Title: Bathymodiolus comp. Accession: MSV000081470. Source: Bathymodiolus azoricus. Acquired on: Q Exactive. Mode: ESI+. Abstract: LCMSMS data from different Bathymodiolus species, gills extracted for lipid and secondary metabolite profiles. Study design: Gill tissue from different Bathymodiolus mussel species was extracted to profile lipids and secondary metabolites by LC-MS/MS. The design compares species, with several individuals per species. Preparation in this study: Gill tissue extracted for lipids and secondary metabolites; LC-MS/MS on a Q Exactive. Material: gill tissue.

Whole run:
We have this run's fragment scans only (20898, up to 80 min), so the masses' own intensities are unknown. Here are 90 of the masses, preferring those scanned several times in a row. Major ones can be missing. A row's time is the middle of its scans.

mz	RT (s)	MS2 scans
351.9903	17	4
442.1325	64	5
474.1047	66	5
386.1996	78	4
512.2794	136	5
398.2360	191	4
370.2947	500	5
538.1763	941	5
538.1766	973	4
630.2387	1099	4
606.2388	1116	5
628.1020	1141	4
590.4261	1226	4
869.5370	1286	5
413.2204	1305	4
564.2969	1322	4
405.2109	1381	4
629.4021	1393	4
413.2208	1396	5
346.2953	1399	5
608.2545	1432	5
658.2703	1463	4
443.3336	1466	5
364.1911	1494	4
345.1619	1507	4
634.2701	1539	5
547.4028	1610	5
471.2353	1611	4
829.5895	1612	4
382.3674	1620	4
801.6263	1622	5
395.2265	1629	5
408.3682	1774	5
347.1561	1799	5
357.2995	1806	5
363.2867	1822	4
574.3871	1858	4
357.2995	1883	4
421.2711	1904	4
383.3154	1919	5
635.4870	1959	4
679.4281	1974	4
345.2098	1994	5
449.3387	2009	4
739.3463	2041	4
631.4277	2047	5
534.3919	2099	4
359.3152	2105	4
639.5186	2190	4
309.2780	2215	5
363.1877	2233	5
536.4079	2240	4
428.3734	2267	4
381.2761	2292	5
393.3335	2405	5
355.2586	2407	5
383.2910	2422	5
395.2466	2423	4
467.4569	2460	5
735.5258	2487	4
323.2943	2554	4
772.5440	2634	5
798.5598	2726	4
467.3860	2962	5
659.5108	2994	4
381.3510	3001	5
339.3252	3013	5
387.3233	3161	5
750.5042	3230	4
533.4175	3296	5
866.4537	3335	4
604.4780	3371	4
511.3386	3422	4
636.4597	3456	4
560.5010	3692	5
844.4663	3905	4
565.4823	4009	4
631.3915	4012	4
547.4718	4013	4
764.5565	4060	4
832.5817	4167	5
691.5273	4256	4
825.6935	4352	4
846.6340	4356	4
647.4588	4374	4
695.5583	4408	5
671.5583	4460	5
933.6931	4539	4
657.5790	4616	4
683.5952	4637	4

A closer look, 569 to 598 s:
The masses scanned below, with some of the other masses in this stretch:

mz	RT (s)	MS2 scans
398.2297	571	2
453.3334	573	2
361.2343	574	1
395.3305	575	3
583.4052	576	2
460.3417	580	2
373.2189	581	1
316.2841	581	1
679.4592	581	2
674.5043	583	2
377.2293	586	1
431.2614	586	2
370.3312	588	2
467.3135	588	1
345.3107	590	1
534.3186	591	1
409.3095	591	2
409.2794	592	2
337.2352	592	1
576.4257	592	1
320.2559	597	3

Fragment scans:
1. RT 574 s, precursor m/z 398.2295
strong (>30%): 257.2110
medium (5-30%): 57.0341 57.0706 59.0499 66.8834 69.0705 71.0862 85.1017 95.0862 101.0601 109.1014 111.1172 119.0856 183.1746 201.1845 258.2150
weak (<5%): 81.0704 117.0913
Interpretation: Lipid: LPE 12:0 (C17H36NO7P, [M+H]+).
Peak formulas, by exact mass:
  257.2110 C15H29O3+ loss of C2H8NO4P
  201.1845 C12H25O2+ loss of C5H12NO5P
  183.1746 C12H23O+
  119.0856 C9H11+
  111.1172 C8H15+
  109.1014 C8H13+
  101.0601 C5H9O2+
  95.0862 C7H11+
  85.1017 C6H13+
  71.0862 C5H11+
  69.0705 C5H9+
  59.0499 C3H7O+
  57.0706 C4H9+
  57.0341 C3H5O+

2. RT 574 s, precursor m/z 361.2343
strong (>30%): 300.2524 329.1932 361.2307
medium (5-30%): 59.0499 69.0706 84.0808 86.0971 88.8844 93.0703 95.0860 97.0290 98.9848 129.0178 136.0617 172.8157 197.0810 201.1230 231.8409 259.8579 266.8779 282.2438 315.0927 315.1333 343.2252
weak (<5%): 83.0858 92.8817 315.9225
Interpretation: Mass differences fit H2O to 343.2252. Fragments with one fitting formula: 97.0290 C5H5O2+, 95.0860 C7H11+, 93.0703 C7H9+, 86.0971 C5H12N+, 84.0808 C5H10N+, 83.0858 C6H11+, 69.0706 C5H9+, 59.0499 C3H7O+. Often a marker: 84.0808 (lysine or pipecolate immonium); isomers are possible.

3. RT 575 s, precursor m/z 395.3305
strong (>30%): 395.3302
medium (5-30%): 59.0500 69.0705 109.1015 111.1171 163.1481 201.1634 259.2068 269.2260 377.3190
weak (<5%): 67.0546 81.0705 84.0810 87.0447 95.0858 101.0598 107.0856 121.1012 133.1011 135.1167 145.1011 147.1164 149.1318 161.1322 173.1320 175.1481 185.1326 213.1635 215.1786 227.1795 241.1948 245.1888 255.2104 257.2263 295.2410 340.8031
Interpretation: Fragments with one fitting formula: 163.1481 C12H19+, 161.1322 C12H17+, 145.1011 C11H13+, 135.1167 C10H15+, 133.1011 C10H13+, 121.1012 C9H13+, 111.1171 C8H15+, 109.1015 C8H13+, 107.0856 C8H11+, 101.0598 C5H9O2+, 95.0858 C7H11+, 87.0447 C4H7O2+, 84.0810 C5H10N+, 81.0705 C6H9+, 69.0705 C5H9+, 67.0546 C5H7+, 59.0500 C3H7O+.

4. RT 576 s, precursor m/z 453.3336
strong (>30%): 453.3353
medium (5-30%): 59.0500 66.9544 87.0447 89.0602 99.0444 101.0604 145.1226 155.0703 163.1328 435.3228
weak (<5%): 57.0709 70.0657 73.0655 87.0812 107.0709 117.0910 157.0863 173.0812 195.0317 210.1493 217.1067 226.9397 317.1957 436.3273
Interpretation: Candidate ion formulas, none certain: C25H45N2O5+ 0.69; C28H46NaO3+ 0.21; C23H50O6P+ 0.10. The first would be C25H44N2O5 as [M+H]+. Under C25H45N2O5+: fragment formulas: 435.3228 C25H43N2O4+, 217.1067 C10H17O5+, 210.1493 C12H20NO2+, 173.0812 C8H13O4+, 163.1328 C8H19O3+, 157.0863 C8H13O3+, 155.0703 C8H11O3+, 145.1226 C8H17O2+, 117.0910 C6H13O2+, 107.0709 C4H11O3+, 101.0604 C5H9O2+, 99.0444 C5H7O2+, 87.0812 C5H11O+, 87.0447 C4H7O2+, 73.0655 C4H9O+, 70.0657 C4H8N+, 59.0500 C3H7O+, 57.0709 C4H9+.

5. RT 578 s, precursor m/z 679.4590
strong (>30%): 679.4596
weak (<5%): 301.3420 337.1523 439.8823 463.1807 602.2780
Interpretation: Ion formula C33H68NaO12+; adduct and structure open. This ion alone may not settle the call.

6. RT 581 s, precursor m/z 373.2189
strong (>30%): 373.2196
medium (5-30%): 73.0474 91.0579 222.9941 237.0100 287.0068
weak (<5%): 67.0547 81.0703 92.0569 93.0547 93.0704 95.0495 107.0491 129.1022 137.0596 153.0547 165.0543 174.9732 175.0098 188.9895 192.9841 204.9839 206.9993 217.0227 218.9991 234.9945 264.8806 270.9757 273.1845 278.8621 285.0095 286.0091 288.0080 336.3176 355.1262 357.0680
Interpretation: Fragments with one fitting formula: 95.0495 C6H7O+, 93.0704 C7H9+, 93.0547 C3H9O3+, 81.0703 C6H9+, 67.0547 C5H7+.

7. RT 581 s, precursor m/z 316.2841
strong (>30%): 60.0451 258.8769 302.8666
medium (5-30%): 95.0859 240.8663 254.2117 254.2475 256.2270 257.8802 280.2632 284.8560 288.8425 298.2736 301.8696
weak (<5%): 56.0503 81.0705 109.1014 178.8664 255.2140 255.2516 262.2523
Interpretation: C18H38NO3+; most likely C18H37NO3 as [M+H]+. No structure assigned. Estimated probability 0.95.
Peak formulas, by exact mass:
  298.2736 C18H36NO2+ loss of H2O
  280.2632 C18H34NO+ loss of 2 H2O
  256.2270 C15H30NO2+ loss of C3H8O
  254.2475 C16H32NO+ loss of C2H6O2
  254.2117 C15H28NO2+
  95.0859 C7H11+
  81.0705 C6H9+
  60.0451 C2H6NO+

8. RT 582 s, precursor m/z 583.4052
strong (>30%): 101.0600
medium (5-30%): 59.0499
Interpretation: Candidate ion formulas, none certain: C29H59O11+ 0.71. The first would be C29H58O11 as [M+H]+. Under C29H59O11+: peaks explained: 101.0600 C5H9O2+, 59.0499 C3H7O+.

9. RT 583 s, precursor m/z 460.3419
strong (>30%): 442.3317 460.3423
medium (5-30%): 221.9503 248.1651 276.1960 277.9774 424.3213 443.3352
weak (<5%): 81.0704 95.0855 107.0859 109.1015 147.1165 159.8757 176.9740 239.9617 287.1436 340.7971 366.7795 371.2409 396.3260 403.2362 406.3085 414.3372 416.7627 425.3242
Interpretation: Ion formula C28H46NO4+; adduct and structure open. Estimated probability 0.97.
Peak formulas, by exact mass:
  460.3423 precursor
  442.3317 C28H44NO3+ loss of H2O
  424.3213 C28H42NO2+ loss of 2 H2O
  414.3372 C27H44NO2+ loss of CH2O2
  396.3260 C27H42NO+ loss of CH2O2 + H2O
  276.1960 C17H26NO2+ loss of C11H20O2
  248.1651 C15H22NO2+
  147.1165 C11H15+
  109.1015 C8H13+
  95.0855 C7H11+

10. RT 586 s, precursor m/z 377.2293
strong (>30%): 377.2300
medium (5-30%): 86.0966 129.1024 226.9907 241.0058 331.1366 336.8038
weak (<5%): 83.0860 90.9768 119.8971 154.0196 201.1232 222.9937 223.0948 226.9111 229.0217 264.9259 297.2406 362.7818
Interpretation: Fragments with one fitting formula: 129.1024 C6H13N2O+, 86.0966 C5H12N+, 83.0860 C6H11+. Often a marker: 86.0966 (leucine or isoleucine immonium); isomers are possible.

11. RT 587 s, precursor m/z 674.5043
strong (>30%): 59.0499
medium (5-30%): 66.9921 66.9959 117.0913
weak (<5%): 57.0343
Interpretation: PPG (11), CC(O)COC(C)COC(C)COC(C)COC(C)COC(C)COC(C)COC(C)COC(C)COC(C)COC(C)CO; C33H68O12, [M+NH4]+. No standard was run. Estimated probability 0.91. Likely class: Organooxygen compounds.
Chance of each structure for C33H68O12 [M+NH4]+:
  PPG (11), CC(O)COC(C)COC(C)COC(C)COC(C)COC(C)COC(C)COC(C)COC(C)COC(C)COC(C)CO: 91%
  none of these: 9%
Peak formulas, by exact mass:
  117.0913 C6H13O2+
  59.0499 C3H7O+

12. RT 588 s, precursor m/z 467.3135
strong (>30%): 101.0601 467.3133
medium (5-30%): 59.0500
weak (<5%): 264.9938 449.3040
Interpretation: Candidate ion formulas, none certain: C23H48O7P+ 0.85; C28H44NaO4+ 0.11. The first would be C23H47O7P as [M+H]+. Under C23H48O7P+: peaks explained: 101.0601 C5H9O2+, 59.0500 C3H7O+.

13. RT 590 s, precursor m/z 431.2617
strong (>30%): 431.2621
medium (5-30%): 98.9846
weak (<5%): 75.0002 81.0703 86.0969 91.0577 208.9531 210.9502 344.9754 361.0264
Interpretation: Tentative composition C20H40NaO8+. This ion alone may not settle the call. Estimated probability 0.89.

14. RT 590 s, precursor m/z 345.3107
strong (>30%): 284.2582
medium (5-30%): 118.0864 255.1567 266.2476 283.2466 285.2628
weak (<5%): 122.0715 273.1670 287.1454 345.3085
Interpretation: Fragments with one fitting formula: 118.0864 C5H12NO2+. Candidate ion formulas, none certain: C19H41N2O3+ 0.42.

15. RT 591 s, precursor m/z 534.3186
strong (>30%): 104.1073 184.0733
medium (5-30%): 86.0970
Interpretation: Probably PC 18:2, C26H48NO8P, as [M+H]+. Estimated probability 0.88.
Peak formulas, by exact mass:
  184.0733 C5H15NO4P+
  104.1073 C5H14NO+
  86.0970 C5H12N+

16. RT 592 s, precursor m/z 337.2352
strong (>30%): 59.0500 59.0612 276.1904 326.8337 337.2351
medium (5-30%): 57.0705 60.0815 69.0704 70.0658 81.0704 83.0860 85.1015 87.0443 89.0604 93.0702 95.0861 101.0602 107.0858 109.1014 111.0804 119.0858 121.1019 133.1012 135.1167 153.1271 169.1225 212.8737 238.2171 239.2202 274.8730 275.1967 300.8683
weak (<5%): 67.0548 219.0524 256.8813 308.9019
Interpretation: Fragments with one fitting formula: 169.1225 C10H17O2+, 135.1167 C10H15+, 133.1012 C10H13+, 121.1019 C9H13+, 119.0858 C9H11+, 109.1014 C8H13+, 107.0858 C8H11+, 101.0602 C5H9O2+, 95.0861 C7H11+, 93.0702 C7H9+, 89.0604 C4H9O2+, 87.0443 C4H7O2+, 85.1015 C6H13+, 83.0860 C6H11+, 81.0704 C6H9+, 70.0658 C4H8N+, 69.0704 C5H9+, 67.0548 C5H7+, 60.0815 C3H10N+, 59.0612 C2H7N2+, 59.0500 C3H7O+, 57.0705 C4H9+.

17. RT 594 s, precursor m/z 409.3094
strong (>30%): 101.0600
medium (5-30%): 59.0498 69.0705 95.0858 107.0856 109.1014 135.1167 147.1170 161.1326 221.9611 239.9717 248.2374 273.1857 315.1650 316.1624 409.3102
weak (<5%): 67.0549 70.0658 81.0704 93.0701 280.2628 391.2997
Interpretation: Tentative composition C28H41O2+. Estimated probability 0.68.
Peak formulas, by exact mass:
  409.3102 precursor
  273.1857 C18H25O2+ loss of C10H16
  161.1326 C12H17+
  147.1170 C11H15+
  135.1167 C10H15+
  109.1014 C8H13+
  107.0856 C8H11+
  101.0600 C5H9O2+
  95.0858 C7H11+
  69.0705 C5H9+
  59.0498 C3H7O+

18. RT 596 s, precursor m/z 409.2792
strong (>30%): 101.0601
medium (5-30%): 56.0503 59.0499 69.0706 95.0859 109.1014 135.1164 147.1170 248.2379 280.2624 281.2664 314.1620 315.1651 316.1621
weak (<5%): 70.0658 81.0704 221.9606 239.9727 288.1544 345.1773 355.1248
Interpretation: Ion formula C20H41O8+; adduct and structure open. A better scan would help confirm this. Estimated probability 0.91.
Chance of each structure for C20H40O8 [M+H]+:
  CC(=O)OCC(C)OCC(C)OCC(C)OCC(C)OCC(C)OCC(C)O (in silico): 9%
  CC(=O)OC(C)COC(C)COC(C)COC(C)COC(C)COC(C)CO (in silico): 6%
  none of these: 85%
Peak formulas, by exact mass:
  147.1170 C11H15+
  135.1164 C10H15+
  109.1014 C8H13+
  101.0601 C5H9O2+
  95.0859 C7H11+
  69.0706 C5H9+
  59.0499 C3H7O+

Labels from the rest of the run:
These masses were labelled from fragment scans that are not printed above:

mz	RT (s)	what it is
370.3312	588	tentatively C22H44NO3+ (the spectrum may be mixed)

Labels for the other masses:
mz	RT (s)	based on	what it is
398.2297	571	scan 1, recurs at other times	LPE 12:0, C17H36NO7P [M+H]+ (perhaps background, or a peak's tail)
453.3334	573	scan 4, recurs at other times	no label (perhaps background, or a peak's tail)
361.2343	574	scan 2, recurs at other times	no label (perhaps background, or a peak's tail)
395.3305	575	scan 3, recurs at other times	no label (perhaps background, or a peak's tail)
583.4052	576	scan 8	no label
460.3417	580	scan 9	C28H46NO4+
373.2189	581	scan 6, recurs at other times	no label (perhaps background, or a peak's tail)
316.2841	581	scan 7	probably C18H37NO3 [M+H]+
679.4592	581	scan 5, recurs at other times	probably C33H68NaO12+ (perhaps background, or a peak's tail)
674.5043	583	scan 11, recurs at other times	PPG (11), C33H68O12 [M+NH4]+, usually a lab contaminant (perhaps background, or a peak's tail)
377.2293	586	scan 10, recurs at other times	no label (perhaps background, or a peak's tail)
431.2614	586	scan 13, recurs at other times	tentatively C20H40NaO8+ (perhaps background, or a peak's tail)
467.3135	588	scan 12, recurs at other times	no label (perhaps background, or a peak's tail)
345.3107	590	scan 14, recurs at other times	no label (perhaps background, or a peak's tail)
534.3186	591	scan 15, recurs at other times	likely PC 18:2, C26H48NO8P [M+H]+ (perhaps background, or a peak's tail)
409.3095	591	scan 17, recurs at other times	tentatively C28H41O2+ (perhaps background, or a peak's tail)
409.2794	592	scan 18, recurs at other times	probably C20H41O8+ (perhaps background, or a peak's tail)
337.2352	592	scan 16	no label
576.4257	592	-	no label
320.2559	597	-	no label